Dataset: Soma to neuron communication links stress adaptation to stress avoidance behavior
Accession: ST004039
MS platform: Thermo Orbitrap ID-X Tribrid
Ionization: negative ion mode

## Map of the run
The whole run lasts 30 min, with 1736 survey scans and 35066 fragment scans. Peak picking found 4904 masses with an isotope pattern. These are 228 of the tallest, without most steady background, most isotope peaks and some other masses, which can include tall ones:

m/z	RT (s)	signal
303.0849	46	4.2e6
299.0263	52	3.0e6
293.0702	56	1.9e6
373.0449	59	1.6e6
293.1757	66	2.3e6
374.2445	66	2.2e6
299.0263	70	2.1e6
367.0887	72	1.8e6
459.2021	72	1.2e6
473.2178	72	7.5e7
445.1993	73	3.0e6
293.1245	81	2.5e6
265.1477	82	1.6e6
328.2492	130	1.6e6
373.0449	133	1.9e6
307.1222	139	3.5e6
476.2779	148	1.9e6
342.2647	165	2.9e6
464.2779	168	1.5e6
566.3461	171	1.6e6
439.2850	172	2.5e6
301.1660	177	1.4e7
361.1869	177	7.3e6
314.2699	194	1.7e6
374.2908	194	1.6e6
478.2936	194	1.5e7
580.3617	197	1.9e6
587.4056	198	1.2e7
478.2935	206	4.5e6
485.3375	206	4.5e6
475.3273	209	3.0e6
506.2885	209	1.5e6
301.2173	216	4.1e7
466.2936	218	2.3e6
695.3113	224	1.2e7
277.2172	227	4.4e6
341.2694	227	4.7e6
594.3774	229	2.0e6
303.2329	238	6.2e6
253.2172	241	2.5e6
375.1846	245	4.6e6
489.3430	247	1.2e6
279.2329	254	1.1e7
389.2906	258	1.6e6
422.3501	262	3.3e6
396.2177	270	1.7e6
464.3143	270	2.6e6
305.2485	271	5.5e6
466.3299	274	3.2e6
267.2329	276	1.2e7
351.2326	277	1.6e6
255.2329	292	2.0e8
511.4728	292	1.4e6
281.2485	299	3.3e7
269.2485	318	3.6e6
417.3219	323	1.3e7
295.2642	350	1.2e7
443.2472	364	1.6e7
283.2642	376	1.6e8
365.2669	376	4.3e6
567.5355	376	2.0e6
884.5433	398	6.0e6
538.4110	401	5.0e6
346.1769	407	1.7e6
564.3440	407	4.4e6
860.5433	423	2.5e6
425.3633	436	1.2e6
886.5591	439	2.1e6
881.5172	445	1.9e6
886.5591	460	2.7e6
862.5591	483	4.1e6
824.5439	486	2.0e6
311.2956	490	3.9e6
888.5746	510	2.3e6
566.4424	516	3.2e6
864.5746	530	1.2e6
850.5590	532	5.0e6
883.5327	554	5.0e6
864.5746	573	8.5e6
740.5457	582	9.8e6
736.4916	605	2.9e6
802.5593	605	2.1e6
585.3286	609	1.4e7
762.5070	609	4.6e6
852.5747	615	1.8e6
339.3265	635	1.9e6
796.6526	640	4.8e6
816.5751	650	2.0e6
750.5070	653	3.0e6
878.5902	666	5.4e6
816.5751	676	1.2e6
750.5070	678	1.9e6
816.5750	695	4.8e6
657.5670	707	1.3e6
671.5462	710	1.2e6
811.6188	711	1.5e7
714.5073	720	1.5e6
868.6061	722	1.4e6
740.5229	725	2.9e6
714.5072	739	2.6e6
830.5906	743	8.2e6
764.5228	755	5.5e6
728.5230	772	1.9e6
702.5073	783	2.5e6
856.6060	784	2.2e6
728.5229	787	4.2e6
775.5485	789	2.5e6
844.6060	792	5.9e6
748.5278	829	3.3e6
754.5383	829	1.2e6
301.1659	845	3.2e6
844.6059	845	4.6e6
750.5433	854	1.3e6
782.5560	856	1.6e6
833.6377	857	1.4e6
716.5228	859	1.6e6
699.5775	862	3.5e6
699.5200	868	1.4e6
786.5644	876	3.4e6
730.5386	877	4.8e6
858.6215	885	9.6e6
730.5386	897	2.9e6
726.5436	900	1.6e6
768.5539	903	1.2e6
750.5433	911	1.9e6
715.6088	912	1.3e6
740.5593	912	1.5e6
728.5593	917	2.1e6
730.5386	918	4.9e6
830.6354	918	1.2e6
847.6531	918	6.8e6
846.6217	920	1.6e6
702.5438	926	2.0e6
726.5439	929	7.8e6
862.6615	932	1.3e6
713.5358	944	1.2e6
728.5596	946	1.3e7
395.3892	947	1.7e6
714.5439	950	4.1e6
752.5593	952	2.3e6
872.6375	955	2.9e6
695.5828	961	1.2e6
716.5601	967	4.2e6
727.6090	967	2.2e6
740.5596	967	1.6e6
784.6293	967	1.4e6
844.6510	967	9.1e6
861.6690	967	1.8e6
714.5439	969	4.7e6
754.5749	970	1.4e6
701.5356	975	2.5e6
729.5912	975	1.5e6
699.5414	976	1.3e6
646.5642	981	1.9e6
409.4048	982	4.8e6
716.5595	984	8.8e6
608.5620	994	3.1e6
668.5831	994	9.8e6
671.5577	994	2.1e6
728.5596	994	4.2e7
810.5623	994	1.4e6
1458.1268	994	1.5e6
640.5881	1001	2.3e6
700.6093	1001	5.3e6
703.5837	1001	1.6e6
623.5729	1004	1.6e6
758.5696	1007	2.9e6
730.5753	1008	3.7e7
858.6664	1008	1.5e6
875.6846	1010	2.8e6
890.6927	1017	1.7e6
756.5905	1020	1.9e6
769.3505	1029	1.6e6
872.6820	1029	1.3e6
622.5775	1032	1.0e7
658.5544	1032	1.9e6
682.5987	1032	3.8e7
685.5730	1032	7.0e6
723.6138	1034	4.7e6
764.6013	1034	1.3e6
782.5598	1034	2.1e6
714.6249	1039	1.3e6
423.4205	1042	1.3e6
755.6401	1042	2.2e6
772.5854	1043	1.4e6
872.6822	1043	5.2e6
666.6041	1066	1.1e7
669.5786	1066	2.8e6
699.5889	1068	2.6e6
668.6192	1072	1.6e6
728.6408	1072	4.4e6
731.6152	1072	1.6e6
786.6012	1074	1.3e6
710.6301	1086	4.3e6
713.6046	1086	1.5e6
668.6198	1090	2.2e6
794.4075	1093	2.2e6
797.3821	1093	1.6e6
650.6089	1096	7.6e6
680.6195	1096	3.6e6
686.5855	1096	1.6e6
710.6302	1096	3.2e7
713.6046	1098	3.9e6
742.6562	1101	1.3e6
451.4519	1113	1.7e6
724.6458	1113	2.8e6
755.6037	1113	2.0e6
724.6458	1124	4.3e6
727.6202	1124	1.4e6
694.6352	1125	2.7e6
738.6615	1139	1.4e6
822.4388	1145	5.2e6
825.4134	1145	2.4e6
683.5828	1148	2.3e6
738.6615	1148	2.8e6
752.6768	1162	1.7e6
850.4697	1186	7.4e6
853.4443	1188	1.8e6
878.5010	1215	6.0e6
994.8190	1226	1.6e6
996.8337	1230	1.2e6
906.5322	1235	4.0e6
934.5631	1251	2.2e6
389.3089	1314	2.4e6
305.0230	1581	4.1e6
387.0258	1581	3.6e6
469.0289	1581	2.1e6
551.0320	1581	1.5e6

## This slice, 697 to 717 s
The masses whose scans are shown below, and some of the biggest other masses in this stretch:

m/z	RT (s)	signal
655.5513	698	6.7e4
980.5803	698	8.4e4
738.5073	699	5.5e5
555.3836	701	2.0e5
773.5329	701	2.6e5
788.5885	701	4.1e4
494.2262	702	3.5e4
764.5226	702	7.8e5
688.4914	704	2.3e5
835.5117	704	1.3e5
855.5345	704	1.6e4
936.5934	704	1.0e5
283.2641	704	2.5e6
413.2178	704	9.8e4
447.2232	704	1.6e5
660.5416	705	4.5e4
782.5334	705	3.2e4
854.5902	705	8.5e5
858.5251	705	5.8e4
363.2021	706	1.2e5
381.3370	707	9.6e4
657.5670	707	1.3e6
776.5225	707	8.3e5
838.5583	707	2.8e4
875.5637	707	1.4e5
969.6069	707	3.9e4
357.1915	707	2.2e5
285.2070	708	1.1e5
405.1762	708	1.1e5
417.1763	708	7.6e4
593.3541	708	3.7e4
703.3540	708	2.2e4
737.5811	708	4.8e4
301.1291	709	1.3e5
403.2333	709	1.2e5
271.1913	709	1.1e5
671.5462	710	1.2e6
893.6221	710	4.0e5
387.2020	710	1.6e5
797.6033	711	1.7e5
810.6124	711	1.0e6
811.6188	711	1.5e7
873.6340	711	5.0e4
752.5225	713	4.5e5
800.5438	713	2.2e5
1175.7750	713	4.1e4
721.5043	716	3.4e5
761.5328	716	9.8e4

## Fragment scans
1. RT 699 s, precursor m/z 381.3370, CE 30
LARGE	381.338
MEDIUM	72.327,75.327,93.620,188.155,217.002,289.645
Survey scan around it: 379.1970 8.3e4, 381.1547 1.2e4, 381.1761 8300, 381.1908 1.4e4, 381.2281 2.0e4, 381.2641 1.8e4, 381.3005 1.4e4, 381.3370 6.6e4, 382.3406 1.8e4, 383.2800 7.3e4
Ion formula probably C24H45O3-. A better scan would help confirm this. Much of the strong signal is not assigned to this ion. The spectrum may be mixed.

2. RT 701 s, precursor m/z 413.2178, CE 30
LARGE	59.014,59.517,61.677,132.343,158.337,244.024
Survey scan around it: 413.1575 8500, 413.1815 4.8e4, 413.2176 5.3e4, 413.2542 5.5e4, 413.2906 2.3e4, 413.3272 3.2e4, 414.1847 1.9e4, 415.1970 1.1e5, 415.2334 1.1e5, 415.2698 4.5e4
Ion formula probably C21H33O8-. A better scan would help confirm this. The spectrum may be mixed.

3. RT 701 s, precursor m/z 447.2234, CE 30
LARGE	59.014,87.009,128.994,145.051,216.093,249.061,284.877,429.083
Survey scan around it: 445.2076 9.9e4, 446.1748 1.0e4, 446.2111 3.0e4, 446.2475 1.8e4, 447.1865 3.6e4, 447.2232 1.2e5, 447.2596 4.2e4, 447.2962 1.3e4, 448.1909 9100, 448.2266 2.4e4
Ion formula probably C21H35O10-. Estimated probability 0.71.
Peaks:
- 59.014 C2H3O2-
- 87.009 C3H3O3-
- 145.051 C6H9O4-
- 249.061 C9H13O8-

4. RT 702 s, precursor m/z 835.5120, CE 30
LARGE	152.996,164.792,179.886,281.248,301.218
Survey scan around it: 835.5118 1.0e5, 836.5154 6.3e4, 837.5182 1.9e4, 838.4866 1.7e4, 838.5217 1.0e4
Ion formula probably C46H76O11P-.
Peaks:
- 152.996 C3H6O5P-
- 281.248 C18H33O2-
- 301.218 C20H29O2-

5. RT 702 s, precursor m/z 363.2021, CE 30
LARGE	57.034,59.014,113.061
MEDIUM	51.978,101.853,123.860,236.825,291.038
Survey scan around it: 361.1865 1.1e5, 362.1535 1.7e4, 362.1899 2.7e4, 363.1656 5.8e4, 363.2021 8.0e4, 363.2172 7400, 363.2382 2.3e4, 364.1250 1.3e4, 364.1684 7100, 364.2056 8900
Ion formula probably C17H31O8-. Estimated probability 0.69. The spectrum may be mixed.
Peaks:
- 57.034 C3H5O-
- 59.014 C2H3O2-
- 113.061 C6H9O2-

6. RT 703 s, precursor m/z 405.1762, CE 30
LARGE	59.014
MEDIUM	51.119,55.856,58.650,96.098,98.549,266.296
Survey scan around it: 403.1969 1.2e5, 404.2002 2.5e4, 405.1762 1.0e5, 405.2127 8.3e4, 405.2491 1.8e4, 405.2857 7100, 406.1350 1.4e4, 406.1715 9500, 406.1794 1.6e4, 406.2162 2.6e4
Ion formula C18H29O10-; adduct and structure open. Estimated probability 0.90. The spectrum may be mixed.
Peaks:
- 59.014 C2H3O2-

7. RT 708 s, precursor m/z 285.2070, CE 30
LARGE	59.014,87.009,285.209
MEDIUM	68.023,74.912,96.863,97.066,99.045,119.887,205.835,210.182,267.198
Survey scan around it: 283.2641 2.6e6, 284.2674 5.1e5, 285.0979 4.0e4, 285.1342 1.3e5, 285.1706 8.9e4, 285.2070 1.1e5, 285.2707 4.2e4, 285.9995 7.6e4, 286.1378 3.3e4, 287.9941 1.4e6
Ion formula C16H29O4-; adduct and structure open. Estimated probability 0.99.
Peaks:
- 59.014 C2H3O2-
- 87.009 C3H3O3-
- 97.066 C6H9O-
- 99.045 C5H7O2-
- 285.209 C16H29O4- precursor

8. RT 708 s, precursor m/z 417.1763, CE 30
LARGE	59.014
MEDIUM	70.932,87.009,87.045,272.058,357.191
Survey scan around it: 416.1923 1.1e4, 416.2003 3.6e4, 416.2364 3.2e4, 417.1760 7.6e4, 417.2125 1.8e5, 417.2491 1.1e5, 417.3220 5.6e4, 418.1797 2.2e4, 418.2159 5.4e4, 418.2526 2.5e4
Ion formula C19H29O10-; adduct and structure open. Estimated probability 0.93.
Peaks:
- 59.014 C2H3O2-
- 87.009 C3H3O3-
- 87.045 C4H7O2-

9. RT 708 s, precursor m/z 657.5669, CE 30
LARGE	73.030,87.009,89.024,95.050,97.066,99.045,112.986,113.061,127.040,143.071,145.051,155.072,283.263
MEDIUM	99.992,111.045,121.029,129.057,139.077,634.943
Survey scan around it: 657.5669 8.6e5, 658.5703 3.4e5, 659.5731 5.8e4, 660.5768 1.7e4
Formula only (level 4): ion C39H77O7-; adduct uncertain.
Peaks:
- 73.030 C3H5O2-
- 87.009 C3H3O3-
- 89.024 C3H5O3-
- 95.050 C6H7O-
- 97.066 C6H9O-
- 99.045 C5H7O2-
- 111.045 C6H7O2-
- 113.061 C6H9O2-
- 121.029 C7H5O2-
- 127.040 C6H7O3-
- 139.077 C8H11O2-
- 143.071 C7H11O3-
- 145.051 C6H9O4-
- 155.072 C8H11O3-

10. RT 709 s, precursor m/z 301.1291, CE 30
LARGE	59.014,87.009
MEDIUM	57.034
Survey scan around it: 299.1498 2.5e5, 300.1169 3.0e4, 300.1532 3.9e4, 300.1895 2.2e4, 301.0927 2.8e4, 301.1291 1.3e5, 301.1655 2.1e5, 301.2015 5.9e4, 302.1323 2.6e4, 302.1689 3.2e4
Ion formula C14H21O7-; adduct and structure open. Estimated probability 0.98.
Peaks:
- 57.034 C3H5O-
- 59.014 C2H3O2-
- 87.009 C3H3O3-

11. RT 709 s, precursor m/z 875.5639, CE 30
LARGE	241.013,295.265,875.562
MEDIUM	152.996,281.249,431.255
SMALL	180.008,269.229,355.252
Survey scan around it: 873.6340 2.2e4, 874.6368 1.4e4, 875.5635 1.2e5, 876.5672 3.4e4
phosphatidylinositol; PI 18:1_19:1; C46H85O13P; [M-H]-.
Peaks:
- 152.996 C3H6O5P-
- 281.249 C18H33O2-
- 295.265 C19H35O2-
- 875.562 C46H84O13P- precursor

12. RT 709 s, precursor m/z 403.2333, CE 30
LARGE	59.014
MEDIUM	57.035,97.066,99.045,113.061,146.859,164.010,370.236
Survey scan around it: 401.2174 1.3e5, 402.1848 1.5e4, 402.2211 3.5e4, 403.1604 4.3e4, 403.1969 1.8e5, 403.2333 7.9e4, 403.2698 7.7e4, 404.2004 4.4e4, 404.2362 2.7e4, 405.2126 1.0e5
Ion formula C20H35O8-; adduct and structure open. Estimated probability 0.98.
Peaks:
- 57.035 C3H5O-
- 59.014 C2H3O2-
- 97.066 C6H9O-
- 99.045 C5H7O2-
- 113.061 C6H9O2-

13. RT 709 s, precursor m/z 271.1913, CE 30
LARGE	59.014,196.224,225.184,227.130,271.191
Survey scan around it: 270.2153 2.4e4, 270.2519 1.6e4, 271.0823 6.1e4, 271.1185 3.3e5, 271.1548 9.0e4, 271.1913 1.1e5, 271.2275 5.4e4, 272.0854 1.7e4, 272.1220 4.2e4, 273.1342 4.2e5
Ion formula C15H27O4-; adduct and structure open. Estimated probability 0.99.
Peaks:
- 59.014 C2H3O2-
- 227.130 C12H19O4- loss of C3H8
- 271.191 C15H27O4- precursor

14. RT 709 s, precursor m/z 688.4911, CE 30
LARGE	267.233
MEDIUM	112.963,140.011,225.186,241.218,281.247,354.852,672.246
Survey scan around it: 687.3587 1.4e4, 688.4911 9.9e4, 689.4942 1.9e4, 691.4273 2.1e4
Level 3: PE 15:0_17:1 | C37H72NO8P | [M-H]-.
Peaks:
- 140.011 C2H7NO4P-
- 225.186 C14H25O2-
- 241.218 C15H29O2-
- 267.233 C17H31O2-

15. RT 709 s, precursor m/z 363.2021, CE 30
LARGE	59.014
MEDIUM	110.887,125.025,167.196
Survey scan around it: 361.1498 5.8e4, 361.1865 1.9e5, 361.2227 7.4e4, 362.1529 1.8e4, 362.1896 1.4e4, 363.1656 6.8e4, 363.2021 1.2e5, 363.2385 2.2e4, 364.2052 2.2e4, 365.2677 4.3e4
Ion formula C17H31O8-; adduct and structure open. Estimated probability 0.94.
Peaks:
- 59.014 C2H3O2-
- 125.025 C6H5O3-

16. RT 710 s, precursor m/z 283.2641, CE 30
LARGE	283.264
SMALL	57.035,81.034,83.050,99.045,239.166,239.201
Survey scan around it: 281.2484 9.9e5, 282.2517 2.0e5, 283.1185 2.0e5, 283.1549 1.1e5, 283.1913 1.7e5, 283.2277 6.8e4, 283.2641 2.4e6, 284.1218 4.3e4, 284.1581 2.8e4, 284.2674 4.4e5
Ion formula C18H35O2-; adduct and structure open. Estimated probability 1.00. Class: Fatty Acyls. May be an in-source fragment.
Peaks:
- 57.035 C3H5O-
- 81.034 C5H5O-
- 83.050 C5H7O-
- 99.045 C5H7O2-
- 239.201 C15H27O2- loss of C3H8
- 283.264 C18H35O2- precursor

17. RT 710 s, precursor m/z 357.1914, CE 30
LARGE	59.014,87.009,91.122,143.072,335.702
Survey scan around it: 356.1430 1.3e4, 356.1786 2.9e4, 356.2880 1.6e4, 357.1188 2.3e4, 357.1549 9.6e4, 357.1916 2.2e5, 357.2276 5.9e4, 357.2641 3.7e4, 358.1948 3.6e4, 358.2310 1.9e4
Ion formula C18H29O7-; adduct and structure open. Estimated probability 0.94.
Peaks:
- 59.014 C2H3O2-
- 87.009 C3H3O3-
- 143.072 C7H11O3-

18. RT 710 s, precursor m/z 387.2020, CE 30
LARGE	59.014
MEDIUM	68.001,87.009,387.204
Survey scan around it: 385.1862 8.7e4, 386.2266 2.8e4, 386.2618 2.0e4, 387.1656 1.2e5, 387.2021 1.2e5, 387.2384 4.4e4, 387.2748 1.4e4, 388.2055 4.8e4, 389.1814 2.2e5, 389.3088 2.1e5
Ion formula C19H31O8-; adduct and structure open. Estimated probability 0.90.
Peaks:
- 59.014 C2H3O2-
- 87.009 C3H3O3-
- 387.204 C19H31O8- precursor

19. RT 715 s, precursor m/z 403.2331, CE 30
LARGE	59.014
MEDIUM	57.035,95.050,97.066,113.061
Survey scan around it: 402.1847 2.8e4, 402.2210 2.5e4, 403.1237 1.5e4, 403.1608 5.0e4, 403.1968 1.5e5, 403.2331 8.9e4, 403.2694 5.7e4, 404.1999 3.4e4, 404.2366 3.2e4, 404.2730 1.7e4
Ion formula C20H35O8-; adduct and structure open. Estimated probability 0.99.
Peaks:
- 57.035 C3H5O-
- 59.014 C2H3O2-
- 95.050 C6H7O-
- 97.066 C6H9O-
- 113.061 C6H9O2-

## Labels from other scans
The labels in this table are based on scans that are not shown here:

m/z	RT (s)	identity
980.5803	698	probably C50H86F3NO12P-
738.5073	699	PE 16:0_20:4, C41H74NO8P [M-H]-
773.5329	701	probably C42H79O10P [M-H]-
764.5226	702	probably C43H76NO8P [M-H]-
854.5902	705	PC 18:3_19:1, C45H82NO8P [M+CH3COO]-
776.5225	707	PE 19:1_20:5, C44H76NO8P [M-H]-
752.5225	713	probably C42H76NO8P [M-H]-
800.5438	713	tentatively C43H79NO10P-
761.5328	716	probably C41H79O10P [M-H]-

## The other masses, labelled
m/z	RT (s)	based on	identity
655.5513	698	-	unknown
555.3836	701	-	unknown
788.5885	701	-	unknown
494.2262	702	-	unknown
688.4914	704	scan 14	PE 15:0_17:1, C37H72NO8P [M-H]-
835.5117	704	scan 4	tentatively C46H76O11P-
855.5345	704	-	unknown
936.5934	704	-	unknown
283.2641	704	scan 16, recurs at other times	C18H35O2- (perhaps background, or a peak's tail)
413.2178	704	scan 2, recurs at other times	tentatively C21H33O8- (the spectrum may be mixed) (perhaps background, or a peak's tail)
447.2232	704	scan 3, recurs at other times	tentatively C21H35O10- (perhaps background, or a peak's tail)
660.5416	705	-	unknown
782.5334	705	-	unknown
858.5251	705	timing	probably [M-H+CH3COONa]- of the molecule that gives 776.5225 (PE 19:1_20:5)
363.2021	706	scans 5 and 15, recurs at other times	tentatively C17H31O8- (the spectrum may be mixed) (perhaps background, or a peak's tail)
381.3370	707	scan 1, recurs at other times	tentatively C24H45O3- (the spectrum may be mixed) (perhaps background, or a peak's tail)
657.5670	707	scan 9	C39H77O7-
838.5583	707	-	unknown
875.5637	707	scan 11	PI 18:1_19:1, C46H85O13P [M-H]-
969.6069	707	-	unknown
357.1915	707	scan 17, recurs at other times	C18H29O7- (perhaps background, or a peak's tail)
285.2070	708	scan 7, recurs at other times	C16H29O4- (perhaps background, or a peak's tail)
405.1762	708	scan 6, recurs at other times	C18H29O10- (the spectrum may be mixed) (perhaps background, or a peak's tail)
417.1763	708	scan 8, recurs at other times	C19H29O10- (perhaps background, or a peak's tail)
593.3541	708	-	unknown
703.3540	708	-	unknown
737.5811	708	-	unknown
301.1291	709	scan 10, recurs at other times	C14H21O7- (perhaps background, or a peak's tail)
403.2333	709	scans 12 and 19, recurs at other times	C20H35O8- (perhaps background, or a peak's tail)
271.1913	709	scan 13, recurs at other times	C15H27O4- (perhaps background, or a peak's tail)
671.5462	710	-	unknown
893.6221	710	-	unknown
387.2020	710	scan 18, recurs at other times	C19H31O8- (perhaps background, or a peak's tail)
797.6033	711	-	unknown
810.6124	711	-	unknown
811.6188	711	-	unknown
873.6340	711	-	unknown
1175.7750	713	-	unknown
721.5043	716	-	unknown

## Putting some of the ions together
- At 707 s, 2 masses probably come from one molecule, PE 19:1_20:5 (C44H76NO8P): 776.5225 [M-H]- and 858.5251 [M-H+CH3COONa]-.